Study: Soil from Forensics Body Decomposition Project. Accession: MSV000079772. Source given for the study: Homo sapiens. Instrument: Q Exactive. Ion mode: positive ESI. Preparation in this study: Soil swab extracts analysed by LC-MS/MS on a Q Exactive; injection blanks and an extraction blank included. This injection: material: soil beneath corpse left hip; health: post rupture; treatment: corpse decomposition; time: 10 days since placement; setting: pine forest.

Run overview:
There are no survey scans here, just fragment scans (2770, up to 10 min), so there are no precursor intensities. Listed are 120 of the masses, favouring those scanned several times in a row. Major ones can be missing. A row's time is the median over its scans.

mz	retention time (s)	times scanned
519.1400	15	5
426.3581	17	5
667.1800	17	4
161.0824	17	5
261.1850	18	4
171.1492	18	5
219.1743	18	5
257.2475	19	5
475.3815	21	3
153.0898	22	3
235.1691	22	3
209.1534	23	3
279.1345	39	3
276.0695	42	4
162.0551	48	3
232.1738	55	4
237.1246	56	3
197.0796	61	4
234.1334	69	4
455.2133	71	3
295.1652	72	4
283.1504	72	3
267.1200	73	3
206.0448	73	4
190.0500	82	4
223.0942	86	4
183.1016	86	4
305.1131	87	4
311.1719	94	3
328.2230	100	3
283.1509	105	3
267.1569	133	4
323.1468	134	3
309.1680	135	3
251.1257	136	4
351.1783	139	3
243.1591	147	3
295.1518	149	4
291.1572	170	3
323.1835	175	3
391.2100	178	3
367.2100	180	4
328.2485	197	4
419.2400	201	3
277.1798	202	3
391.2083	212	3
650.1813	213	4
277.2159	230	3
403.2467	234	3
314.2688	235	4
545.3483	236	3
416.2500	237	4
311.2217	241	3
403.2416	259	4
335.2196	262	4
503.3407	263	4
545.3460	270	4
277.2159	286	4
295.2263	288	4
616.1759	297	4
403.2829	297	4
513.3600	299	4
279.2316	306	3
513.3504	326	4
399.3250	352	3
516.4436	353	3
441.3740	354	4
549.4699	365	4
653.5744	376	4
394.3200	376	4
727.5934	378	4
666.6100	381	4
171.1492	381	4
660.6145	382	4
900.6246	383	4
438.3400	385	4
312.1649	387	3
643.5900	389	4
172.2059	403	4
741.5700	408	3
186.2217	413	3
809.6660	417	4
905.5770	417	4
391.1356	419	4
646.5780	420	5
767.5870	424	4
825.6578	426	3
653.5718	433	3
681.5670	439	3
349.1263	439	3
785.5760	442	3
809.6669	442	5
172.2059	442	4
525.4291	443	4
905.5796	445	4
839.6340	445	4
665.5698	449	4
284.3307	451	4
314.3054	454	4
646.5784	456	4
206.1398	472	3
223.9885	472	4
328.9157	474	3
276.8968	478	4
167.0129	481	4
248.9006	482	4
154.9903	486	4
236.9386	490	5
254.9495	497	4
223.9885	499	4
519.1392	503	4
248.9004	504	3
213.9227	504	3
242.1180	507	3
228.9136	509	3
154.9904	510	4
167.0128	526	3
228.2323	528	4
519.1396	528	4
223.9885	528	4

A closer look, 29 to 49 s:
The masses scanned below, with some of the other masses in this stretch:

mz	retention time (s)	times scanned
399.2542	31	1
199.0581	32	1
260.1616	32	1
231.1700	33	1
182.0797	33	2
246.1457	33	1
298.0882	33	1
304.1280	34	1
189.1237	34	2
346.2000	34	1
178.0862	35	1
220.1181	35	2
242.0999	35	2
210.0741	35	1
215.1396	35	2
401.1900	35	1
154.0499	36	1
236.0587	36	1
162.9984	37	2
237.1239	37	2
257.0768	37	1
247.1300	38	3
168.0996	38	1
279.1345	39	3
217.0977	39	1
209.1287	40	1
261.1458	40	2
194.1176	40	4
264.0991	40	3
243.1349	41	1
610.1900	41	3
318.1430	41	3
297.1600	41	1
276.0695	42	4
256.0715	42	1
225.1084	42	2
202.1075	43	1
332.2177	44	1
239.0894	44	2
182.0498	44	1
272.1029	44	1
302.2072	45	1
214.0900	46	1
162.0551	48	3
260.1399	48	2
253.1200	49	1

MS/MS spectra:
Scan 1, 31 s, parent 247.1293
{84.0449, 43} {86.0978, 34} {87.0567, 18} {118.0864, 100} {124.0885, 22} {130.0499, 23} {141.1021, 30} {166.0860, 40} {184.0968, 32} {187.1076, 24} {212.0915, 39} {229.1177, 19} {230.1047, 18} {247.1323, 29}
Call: Likely formula C10H18N2O5 ([M+H]+, ion C10H19N2O5+).
Peak formulas, by exact mass:
229.1177 C10H17N2O4+ (H2O lost)
212.0915 C10H14NO4+ (H2O + NH3 lost)
187.1076 C8H15N2O3+ (C2H4O2 lost)
184.0968 C9H14NO3+ (CH5NO2 lost)
166.0860 C9H12NO2+
141.1021 C7H13N2O+
130.0499 C5H8NO3+
118.0864 C5H12NO2+
84.0449 C4H6NO+
Chance of each structure for C10H18N2O5 [M+H]+:
gamma-glutamylvaline, CC(C)C(NC(=O)CCC(N)C(=O)O)C(=O)O (29%)
aspartylleucine, CC(C)CC(NC(=O)C(N)CC(=O)O)C(=O)O (6%)
Asp-Ile, CCC(C)C(NC(=O)C(N)CC(=O)O)C(=O)O (3%)
none of these (62%)

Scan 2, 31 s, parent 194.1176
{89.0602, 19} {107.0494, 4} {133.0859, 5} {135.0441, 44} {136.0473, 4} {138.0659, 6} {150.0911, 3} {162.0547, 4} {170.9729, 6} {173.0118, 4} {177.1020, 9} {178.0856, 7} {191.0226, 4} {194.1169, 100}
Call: Likely formula C11H15NO2 ([M+H]+, ion C11H16NO2+).
Peak formulas, by exact mass:
194.1169 C11H16NO2+ precursor
178.0856 C10H12NO2+ (CH4 lost)
150.0911 C9H12NO+ (C2H4O lost)
135.0441 C8H7O2+ (C3H9N lost)
107.0494 C7H7O+ (C4H9NO lost)

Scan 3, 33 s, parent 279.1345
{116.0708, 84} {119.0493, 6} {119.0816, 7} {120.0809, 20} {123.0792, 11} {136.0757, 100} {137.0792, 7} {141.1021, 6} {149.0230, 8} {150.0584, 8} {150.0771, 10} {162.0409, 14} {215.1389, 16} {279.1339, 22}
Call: Formula C14H18N2O4, ion [M+H]+. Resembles tyrosyl-proline (NC(Cc1ccc(O)cc1)C(=O)N1CCCC1C(=O)O) but not peak for peak; possibly an isomer.
Peak formulas, by exact mass:
279.1339 C14H19N2O4+ precursor
149.0230 C8H5O3+
136.0757 C8H10NO+
120.0809 C8H10N+
119.0493 C8H7O+
116.0708 C5H10NO2+

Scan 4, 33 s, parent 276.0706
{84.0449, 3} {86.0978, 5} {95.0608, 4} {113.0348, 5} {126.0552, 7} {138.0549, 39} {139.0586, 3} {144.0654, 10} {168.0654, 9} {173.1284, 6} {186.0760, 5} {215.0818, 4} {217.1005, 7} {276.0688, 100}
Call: Fragments with one fitting formula: 144.0654 C6H10NO3+, 95.0608 C5H7N2+, 84.0449 C4H6NO+. Candidate ion formulas, none certain: C10H14NO8+, score 0.43.

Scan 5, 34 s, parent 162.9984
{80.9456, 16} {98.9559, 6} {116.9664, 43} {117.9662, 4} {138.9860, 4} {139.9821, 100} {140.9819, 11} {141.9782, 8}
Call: Likely inorganic or metal-containing ion.

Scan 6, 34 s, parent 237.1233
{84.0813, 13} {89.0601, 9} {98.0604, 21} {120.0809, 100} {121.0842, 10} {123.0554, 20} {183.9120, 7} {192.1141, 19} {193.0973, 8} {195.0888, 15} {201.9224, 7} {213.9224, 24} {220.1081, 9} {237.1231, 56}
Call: Likely formula C12H16N2O3 ([M+H]+, ion C12H17N2O3+).
Peak formulas, by exact mass:
237.1231 C12H17N2O3+ precursor
195.0888 C10H13NO3+•
193.0973 C10H13N2O2+ (C2H4O lost)
123.0554 C6H7N2O+
120.0809 C8H10N+
98.0604 C5H8NO+
84.0813 C5H10N+

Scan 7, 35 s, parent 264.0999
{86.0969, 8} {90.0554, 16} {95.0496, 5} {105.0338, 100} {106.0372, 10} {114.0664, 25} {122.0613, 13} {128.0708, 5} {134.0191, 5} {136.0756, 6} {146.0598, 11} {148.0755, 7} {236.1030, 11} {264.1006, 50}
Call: Likely formula C15H15NO2 ([M+Na]+, ion C15H15NNaO2+). This ion alone may not settle the call.
Peak formulas, by exact mass:
264.1006 C15H15NNaO2+ precursor
148.0755 C9H10NO+
146.0598 C9H8NO+
136.0756 C8H10NO+
128.0708 C6H10NO2+
122.0613 C7H8NO+
105.0338 C7H5O+
95.0496 C6H7O+
90.0554 C3H8NO2+

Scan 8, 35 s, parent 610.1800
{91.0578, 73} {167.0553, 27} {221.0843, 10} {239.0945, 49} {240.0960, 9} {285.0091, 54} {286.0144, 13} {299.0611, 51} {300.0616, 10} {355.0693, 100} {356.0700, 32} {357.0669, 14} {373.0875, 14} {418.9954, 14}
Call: Likely siloxane background ion.

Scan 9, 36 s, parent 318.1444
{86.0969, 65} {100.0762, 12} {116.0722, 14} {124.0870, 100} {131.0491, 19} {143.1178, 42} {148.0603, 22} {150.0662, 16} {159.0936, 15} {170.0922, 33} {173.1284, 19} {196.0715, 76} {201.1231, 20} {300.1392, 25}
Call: Candidate ion formulas, none certain: C16H20N3O4+, score 0.54. If right, neutral C16H19N3O4, [M+H]+. Assuming C16H20N3O4+: fragments: 196.0715 C8H10N3O3+, 170.0922 C7H12N3O2+, 150.0662 C7H8N3O+, 148.0603 C5H10NO4+, 143.1178 C7H15N2O+, 131.0491 C9H7O+, 124.0870 C6H10N3+, 100.0762 C5H10NO+, 86.0969 C5H12N+.

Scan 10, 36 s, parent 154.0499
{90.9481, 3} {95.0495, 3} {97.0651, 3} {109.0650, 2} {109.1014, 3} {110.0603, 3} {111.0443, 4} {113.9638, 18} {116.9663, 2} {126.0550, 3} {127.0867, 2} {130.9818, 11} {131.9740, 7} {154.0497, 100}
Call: Neutral losses: CO to 126.0550, HNCO to 111.0443, CO2 to 110.0603.

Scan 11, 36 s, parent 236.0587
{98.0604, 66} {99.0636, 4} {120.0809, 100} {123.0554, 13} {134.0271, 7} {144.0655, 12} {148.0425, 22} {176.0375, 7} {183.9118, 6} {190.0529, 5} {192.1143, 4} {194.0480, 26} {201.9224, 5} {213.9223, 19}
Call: Likely formula C8H13NO5S ([M+H]+, ion C8H14NO5S+).
Peak formulas, by exact mass:
194.0480 C6H12NO4S+ (C2H2O lost)
190.0529 C7H12NO3S+ (CH2O2 lost)
176.0375 C6H10NO3S+ (C2H4O2 lost)
148.0425 C5H10NO2S+ (C3H4O3 lost)
144.0655 C6H10NO3+ (C2H4O2S lost)
134.0271 C4H8NO2S+
120.0809 C8H10N+
98.0604 C5H8NO+

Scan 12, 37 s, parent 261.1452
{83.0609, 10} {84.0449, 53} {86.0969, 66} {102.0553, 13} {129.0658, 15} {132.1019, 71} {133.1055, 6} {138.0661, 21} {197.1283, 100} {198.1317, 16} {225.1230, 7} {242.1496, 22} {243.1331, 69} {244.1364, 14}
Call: [M+H]+ of C11H20N2O5; a weak lead is Glu-Leu, CC(C)CC(NC(=O)C(N)CCC(=O)O)C(=O)O or something close to it. Likely class: Carboxylic acids and derivatives.
Peak formulas, by exact mass:
243.1331 C11H19N2O4+ (H2O lost)
225.1230 C11H17N2O3+ (2 H2O lost)
197.1283 C10H17N2O2+ (CH2O2 + H2O lost)
132.1019 C6H14NO2+
129.0658 C5H9N2O2+
102.0553 C4H8NO2+
86.0969 C5H12N+
84.0449 C4H6NO+
83.0609 C4H7N2+
Chance of each structure for C11H20N2O5 [M+H]+:
Glu-Leu, CC(C)CC(NC(=O)C(N)CCC(=O)O)C(=O)O (41%)
none of these (59%)

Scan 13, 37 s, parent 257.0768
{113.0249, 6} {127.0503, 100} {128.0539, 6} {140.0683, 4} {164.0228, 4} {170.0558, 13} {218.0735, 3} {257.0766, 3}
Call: Fragments with one fitting formula: 127.0503 C5H7N2O2+. Candidate ion formulas, none certain: C10H13N2O6+, score 0.39.

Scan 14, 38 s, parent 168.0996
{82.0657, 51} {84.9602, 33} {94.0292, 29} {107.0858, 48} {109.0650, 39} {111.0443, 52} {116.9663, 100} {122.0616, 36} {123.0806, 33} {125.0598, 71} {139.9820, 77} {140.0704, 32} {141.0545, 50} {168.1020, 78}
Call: No annotation.

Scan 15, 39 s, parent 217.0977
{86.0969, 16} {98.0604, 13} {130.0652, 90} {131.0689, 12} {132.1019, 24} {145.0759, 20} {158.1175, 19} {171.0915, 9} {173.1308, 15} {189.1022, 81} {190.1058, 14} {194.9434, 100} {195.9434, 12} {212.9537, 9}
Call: Fragments with one fitting formula: 171.0915 C11H11N2+, 145.0759 C9H9N2+, 130.0652 C9H8N+. Possible markers: 130.0652 (indole methylene).

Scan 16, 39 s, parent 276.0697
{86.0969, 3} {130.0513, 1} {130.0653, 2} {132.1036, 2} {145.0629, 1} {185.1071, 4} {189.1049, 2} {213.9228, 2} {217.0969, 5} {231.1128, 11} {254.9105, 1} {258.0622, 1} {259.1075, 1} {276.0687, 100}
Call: Fragments with one fitting formula: 130.0653 C9H8N+. Possible markers: 130.0653 (indole methylene).

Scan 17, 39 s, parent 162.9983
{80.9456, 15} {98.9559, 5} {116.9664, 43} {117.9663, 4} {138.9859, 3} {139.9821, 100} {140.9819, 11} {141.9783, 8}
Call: Likely inorganic or metal-containing ion.

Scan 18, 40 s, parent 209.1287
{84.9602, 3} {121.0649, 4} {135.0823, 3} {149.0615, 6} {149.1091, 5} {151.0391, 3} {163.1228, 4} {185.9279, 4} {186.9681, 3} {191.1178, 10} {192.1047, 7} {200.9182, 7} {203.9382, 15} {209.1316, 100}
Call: Neutral losses: H2O to 191.1178, CH2O2 to 163.1228, C2H4O2 to 149.1091. Fragments with one fitting formula: 163.1228 C10H15N2+.

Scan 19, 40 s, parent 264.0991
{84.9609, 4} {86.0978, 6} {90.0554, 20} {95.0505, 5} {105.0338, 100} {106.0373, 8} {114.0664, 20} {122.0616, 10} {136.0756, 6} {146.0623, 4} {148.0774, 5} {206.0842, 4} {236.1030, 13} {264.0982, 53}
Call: Ion formula probably C15H15NNaO2+. This ion alone may not settle the call.
Peak formulas, by exact mass:
264.0982 C15H15NNaO2+ precursor
136.0756 C8H10NO+
105.0338 C7H5O+
90.0554 C3H8NO2+

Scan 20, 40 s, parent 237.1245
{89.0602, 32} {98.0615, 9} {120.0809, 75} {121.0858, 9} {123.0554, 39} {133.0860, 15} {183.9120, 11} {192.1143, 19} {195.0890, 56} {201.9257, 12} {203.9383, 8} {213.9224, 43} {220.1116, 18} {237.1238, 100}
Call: Ion formula probably C12H17N2O3+. This scan alone may not settle the call.
Peak formulas, by exact mass:
237.1238 C12H17N2O3+ precursor
195.0890 C10H13NO3+•
123.0554 C6H7N2O+
120.0809 C8H10N+

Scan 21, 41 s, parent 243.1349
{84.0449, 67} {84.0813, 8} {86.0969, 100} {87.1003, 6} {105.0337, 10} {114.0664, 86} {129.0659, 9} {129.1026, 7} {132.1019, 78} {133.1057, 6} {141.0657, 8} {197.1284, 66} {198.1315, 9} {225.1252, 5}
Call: Comes out with scan 12, and together they fit one molecule, C11H20N2O5, as [M+H]+ there and [M+H-H2O]+ here. So this ion is probably C11H19N2O4+.
Peak formulas, by exact mass:
225.1252 C11H17N2O3+ (H2O lost)
197.1284 C10H17N2O2+ (CH2O2 lost)
141.0657 C6H9N2O2+
132.1019 C6H14NO2+
129.1026 C6H13N2O+
129.0659 C5H9N2O2+
105.0337 C7H5O+
86.0969 C5H12N+
84.0813 C5H10N+
84.0449 C4H6NO+

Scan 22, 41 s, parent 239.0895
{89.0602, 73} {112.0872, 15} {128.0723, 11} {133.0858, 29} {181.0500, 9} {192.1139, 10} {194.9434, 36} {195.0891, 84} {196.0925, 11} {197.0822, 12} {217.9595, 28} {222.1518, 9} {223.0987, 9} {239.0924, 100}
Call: Fragments with one fitting formula: 89.0602 C4H9O2+. Possible markers: 89.0602 (polyethylene glycol unit).

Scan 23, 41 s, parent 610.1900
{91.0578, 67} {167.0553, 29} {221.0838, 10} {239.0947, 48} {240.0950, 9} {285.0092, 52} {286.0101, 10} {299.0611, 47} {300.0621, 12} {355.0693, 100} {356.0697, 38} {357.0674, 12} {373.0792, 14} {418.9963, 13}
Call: Likely siloxane background ion.

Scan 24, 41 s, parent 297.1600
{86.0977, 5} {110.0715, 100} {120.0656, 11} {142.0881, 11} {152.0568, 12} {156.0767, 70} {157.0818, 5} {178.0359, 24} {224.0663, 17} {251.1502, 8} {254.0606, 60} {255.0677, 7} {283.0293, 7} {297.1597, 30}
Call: Fragments with one fitting formula: 120.0656 C4H10NO3+.

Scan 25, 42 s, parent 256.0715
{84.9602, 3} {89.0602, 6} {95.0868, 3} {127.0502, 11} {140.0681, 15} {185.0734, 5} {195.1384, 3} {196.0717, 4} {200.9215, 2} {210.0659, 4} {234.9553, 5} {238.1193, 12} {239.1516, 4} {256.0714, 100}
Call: Neutral losses: CH2O2 to 210.0659. Fragments with one fitting formula: 89.0602 C4H9O2+. Possible markers: 89.0602 (polyethylene glycol unit).

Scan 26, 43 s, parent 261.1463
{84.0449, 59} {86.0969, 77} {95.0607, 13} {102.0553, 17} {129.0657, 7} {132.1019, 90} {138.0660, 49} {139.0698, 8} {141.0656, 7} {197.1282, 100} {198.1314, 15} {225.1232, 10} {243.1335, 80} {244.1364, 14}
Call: [M+H]+ of C11H20N2O5; a weak lead is Glu-Leu, CC(C)CC(NC(=O)C(N)CCC(=O)O)C(=O)O or something close to it. Likely class: Carboxylic acids and derivatives.
Peak formulas, by exact mass:
243.1335 C11H19N2O4+ (H2O lost)
225.1232 C11H17N2O3+ (2 H2O lost)
197.1282 C10H17N2O2+ (CH2O2 + H2O lost)
141.0656 C6H9N2O2+
132.1019 C6H14NO2+
129.0657 C5H9N2O2+
102.0553 C4H8NO2+
95.0607 C5H7N2+
86.0969 C5H12N+
84.0449 C4H6NO+
Chance of each structure for C11H20N2O5 [M+H]+:
Glu-Leu, CC(C)CC(NC(=O)C(N)CCC(=O)O)C(=O)O (41%)
none of these (59%)

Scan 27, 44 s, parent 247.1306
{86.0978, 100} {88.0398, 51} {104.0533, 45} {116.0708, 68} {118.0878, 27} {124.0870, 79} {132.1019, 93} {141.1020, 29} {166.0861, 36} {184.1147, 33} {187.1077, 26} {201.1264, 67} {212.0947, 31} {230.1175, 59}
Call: Neutral losses: H2O + NH3 to 212.0947, CH2O2 to 201.1264, C5H7NO3 to 118.0878. Fragments with one fitting formula: 116.0708 C5H10NO2+, 88.0398 C3H6NO2+.

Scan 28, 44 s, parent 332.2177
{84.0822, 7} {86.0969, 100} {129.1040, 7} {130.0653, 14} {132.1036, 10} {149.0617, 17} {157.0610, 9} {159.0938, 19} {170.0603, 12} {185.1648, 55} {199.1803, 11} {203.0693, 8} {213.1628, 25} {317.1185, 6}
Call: Likely formula C15H29N3O5 ([M+H]+, ion C15H30N3O5+).
Peak formulas, by exact mass:
199.1803 C11H23N2O+
185.1648 C10H21N2O+
170.0603 C11H8NO+
157.0610 C6H9N2O3+
130.0653 C9H8N+
86.0969 C5H12N+

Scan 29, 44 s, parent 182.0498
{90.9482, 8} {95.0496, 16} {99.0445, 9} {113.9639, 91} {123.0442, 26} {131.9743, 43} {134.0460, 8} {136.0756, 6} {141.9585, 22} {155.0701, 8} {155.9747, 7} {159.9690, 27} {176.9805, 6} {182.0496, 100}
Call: Probably not a sample metabolite as such: iron adduct ion, FeC7H14N2+.

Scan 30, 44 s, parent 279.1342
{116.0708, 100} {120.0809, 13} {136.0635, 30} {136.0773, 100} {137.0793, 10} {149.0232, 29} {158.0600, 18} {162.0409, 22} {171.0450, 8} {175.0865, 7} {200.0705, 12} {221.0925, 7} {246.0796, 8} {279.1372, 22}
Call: Likely tyrosyl-proline, NC(Cc1ccc(O)cc1)C(=O)N1CCCC1C(=O)O or a close isomer (C14H18N2O4, [M+H]+). Likely class: Carboxylic acids and derivatives.
Peak formulas, by exact mass:
279.1372 C14H19N2O4+ precursor
221.0925 C11H13N2O3+ (C3H6O lost)
200.0705 C12H10NO2+
175.0865 C10H11N2O+
171.0450 C11H7O2+
158.0600 C10H8NO+
149.0232 C8H5O3+
136.0635 C7H8N2O+•
120.0809 C8H10N+
116.0708 C5H10NO2+

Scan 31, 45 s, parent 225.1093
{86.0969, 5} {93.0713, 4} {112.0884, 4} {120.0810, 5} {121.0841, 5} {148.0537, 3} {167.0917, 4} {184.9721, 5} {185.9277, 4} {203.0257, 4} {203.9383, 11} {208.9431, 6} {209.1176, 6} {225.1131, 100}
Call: Unknown.

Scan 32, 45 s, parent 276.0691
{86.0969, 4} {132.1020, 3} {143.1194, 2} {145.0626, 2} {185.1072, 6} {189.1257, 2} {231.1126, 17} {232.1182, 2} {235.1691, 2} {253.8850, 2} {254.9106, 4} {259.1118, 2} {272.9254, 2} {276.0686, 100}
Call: Not annotated.

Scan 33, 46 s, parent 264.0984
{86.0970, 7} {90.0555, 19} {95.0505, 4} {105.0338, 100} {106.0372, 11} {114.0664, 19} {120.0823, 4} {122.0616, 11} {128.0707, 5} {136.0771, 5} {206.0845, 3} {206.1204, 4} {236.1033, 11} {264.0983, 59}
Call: Neutral losses: CO to 236.1033. Candidate ion formulas, none certain: C12H14N3O4+, score 0.58. If right, neutral C12H13N3O4, [M+H]+. Assuming C12H14N3O4+: fragment formulas: 236.1033 C11H14N3O3+, 136.0771 C8H10NO+, 128.0707 C6H10NO2+, 114.0664 C4H8N3O+, 105.0338 C7H5O+, 90.0555 C3H8NO2+.

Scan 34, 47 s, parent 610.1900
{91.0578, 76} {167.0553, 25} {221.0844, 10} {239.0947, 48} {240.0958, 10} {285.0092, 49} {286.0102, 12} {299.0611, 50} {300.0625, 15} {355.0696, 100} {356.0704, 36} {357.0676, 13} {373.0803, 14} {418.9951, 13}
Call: Likely siloxane background ion.

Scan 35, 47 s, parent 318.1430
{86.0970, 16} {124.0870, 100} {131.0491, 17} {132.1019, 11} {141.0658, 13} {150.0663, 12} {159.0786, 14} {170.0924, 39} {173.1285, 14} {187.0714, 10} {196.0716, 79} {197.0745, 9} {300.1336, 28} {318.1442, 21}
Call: Neutral losses: H2O to 300.1336. Fragments with one fitting formula: 141.0658 C6H9N2O2+, 86.0970 C5H12N+. Possible markers: 86.0970 (leucine or isoleucine immonium). Candidate ion formulas, none certain: C16H20N3O4+, score 0.37.

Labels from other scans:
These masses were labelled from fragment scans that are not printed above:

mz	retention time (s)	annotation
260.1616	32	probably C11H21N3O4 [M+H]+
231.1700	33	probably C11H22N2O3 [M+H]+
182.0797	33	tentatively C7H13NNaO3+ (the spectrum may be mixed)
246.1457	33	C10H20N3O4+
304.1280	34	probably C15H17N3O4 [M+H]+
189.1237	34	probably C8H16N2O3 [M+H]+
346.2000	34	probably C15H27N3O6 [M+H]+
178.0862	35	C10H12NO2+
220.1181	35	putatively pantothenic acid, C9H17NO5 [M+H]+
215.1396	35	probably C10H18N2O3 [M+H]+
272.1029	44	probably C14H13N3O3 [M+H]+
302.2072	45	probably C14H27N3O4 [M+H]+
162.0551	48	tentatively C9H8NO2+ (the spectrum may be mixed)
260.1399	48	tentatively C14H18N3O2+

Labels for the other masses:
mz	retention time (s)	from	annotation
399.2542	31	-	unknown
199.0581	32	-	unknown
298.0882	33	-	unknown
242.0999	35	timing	probably [M+Na]+ of the molecule that gives 220.1181 (putatively pantothenic acid)
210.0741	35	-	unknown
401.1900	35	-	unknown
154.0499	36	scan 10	unknown
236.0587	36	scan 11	probably C8H13NO5S [M+H]+
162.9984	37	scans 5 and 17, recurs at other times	probably an inorganic or metal-containing ion (perhaps background, or a peak's tail)
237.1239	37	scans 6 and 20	probably C12H16N2O3 [M+H]+
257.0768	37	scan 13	unknown
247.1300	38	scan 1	probably C10H18N2O5 [M+H]+
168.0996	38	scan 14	unknown
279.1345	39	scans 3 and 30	likely tyrosyl-proline or an isomer, C14H18N2O4 [M+H]+
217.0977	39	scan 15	unknown
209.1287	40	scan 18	unknown
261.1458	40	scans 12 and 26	tentatively Glu-Leu or an isomer, C11H20N2O5 [M+H]+
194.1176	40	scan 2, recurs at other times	probably C11H15NO2 [M+H]+ (perhaps background, or a peak's tail)
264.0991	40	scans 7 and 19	probably C15H15NO2 [M+Na]+
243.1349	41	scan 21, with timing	probably [M+H-H2O]+ of the molecule that gives 261.1458 (tentatively Glu-Leu or an isomer)
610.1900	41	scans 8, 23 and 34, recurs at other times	probably a siloxane background ion (perhaps background, or a peak's tail)
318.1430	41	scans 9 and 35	unknown
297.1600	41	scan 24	unknown
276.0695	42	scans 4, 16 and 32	unknown
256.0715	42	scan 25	unknown
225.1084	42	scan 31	unknown
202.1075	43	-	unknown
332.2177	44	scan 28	probably C15H29N3O5 [M+H]+
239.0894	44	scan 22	unknown
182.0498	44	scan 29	probably an iron adduct ion
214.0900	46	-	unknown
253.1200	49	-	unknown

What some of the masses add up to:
- At 35 s, 2 masses probably come from one molecule, putatively pantothenic acid (C9H17NO5): 220.1181 [M+H]+ and 242.0999 [M+Na]+.
- At 40 s, 2 masses probably come from one molecule, tentatively Glu-Leu or an isomer (C11H20N2O5): 261.1458 [M+H]+ and 243.1349 [M+H-H2O]+.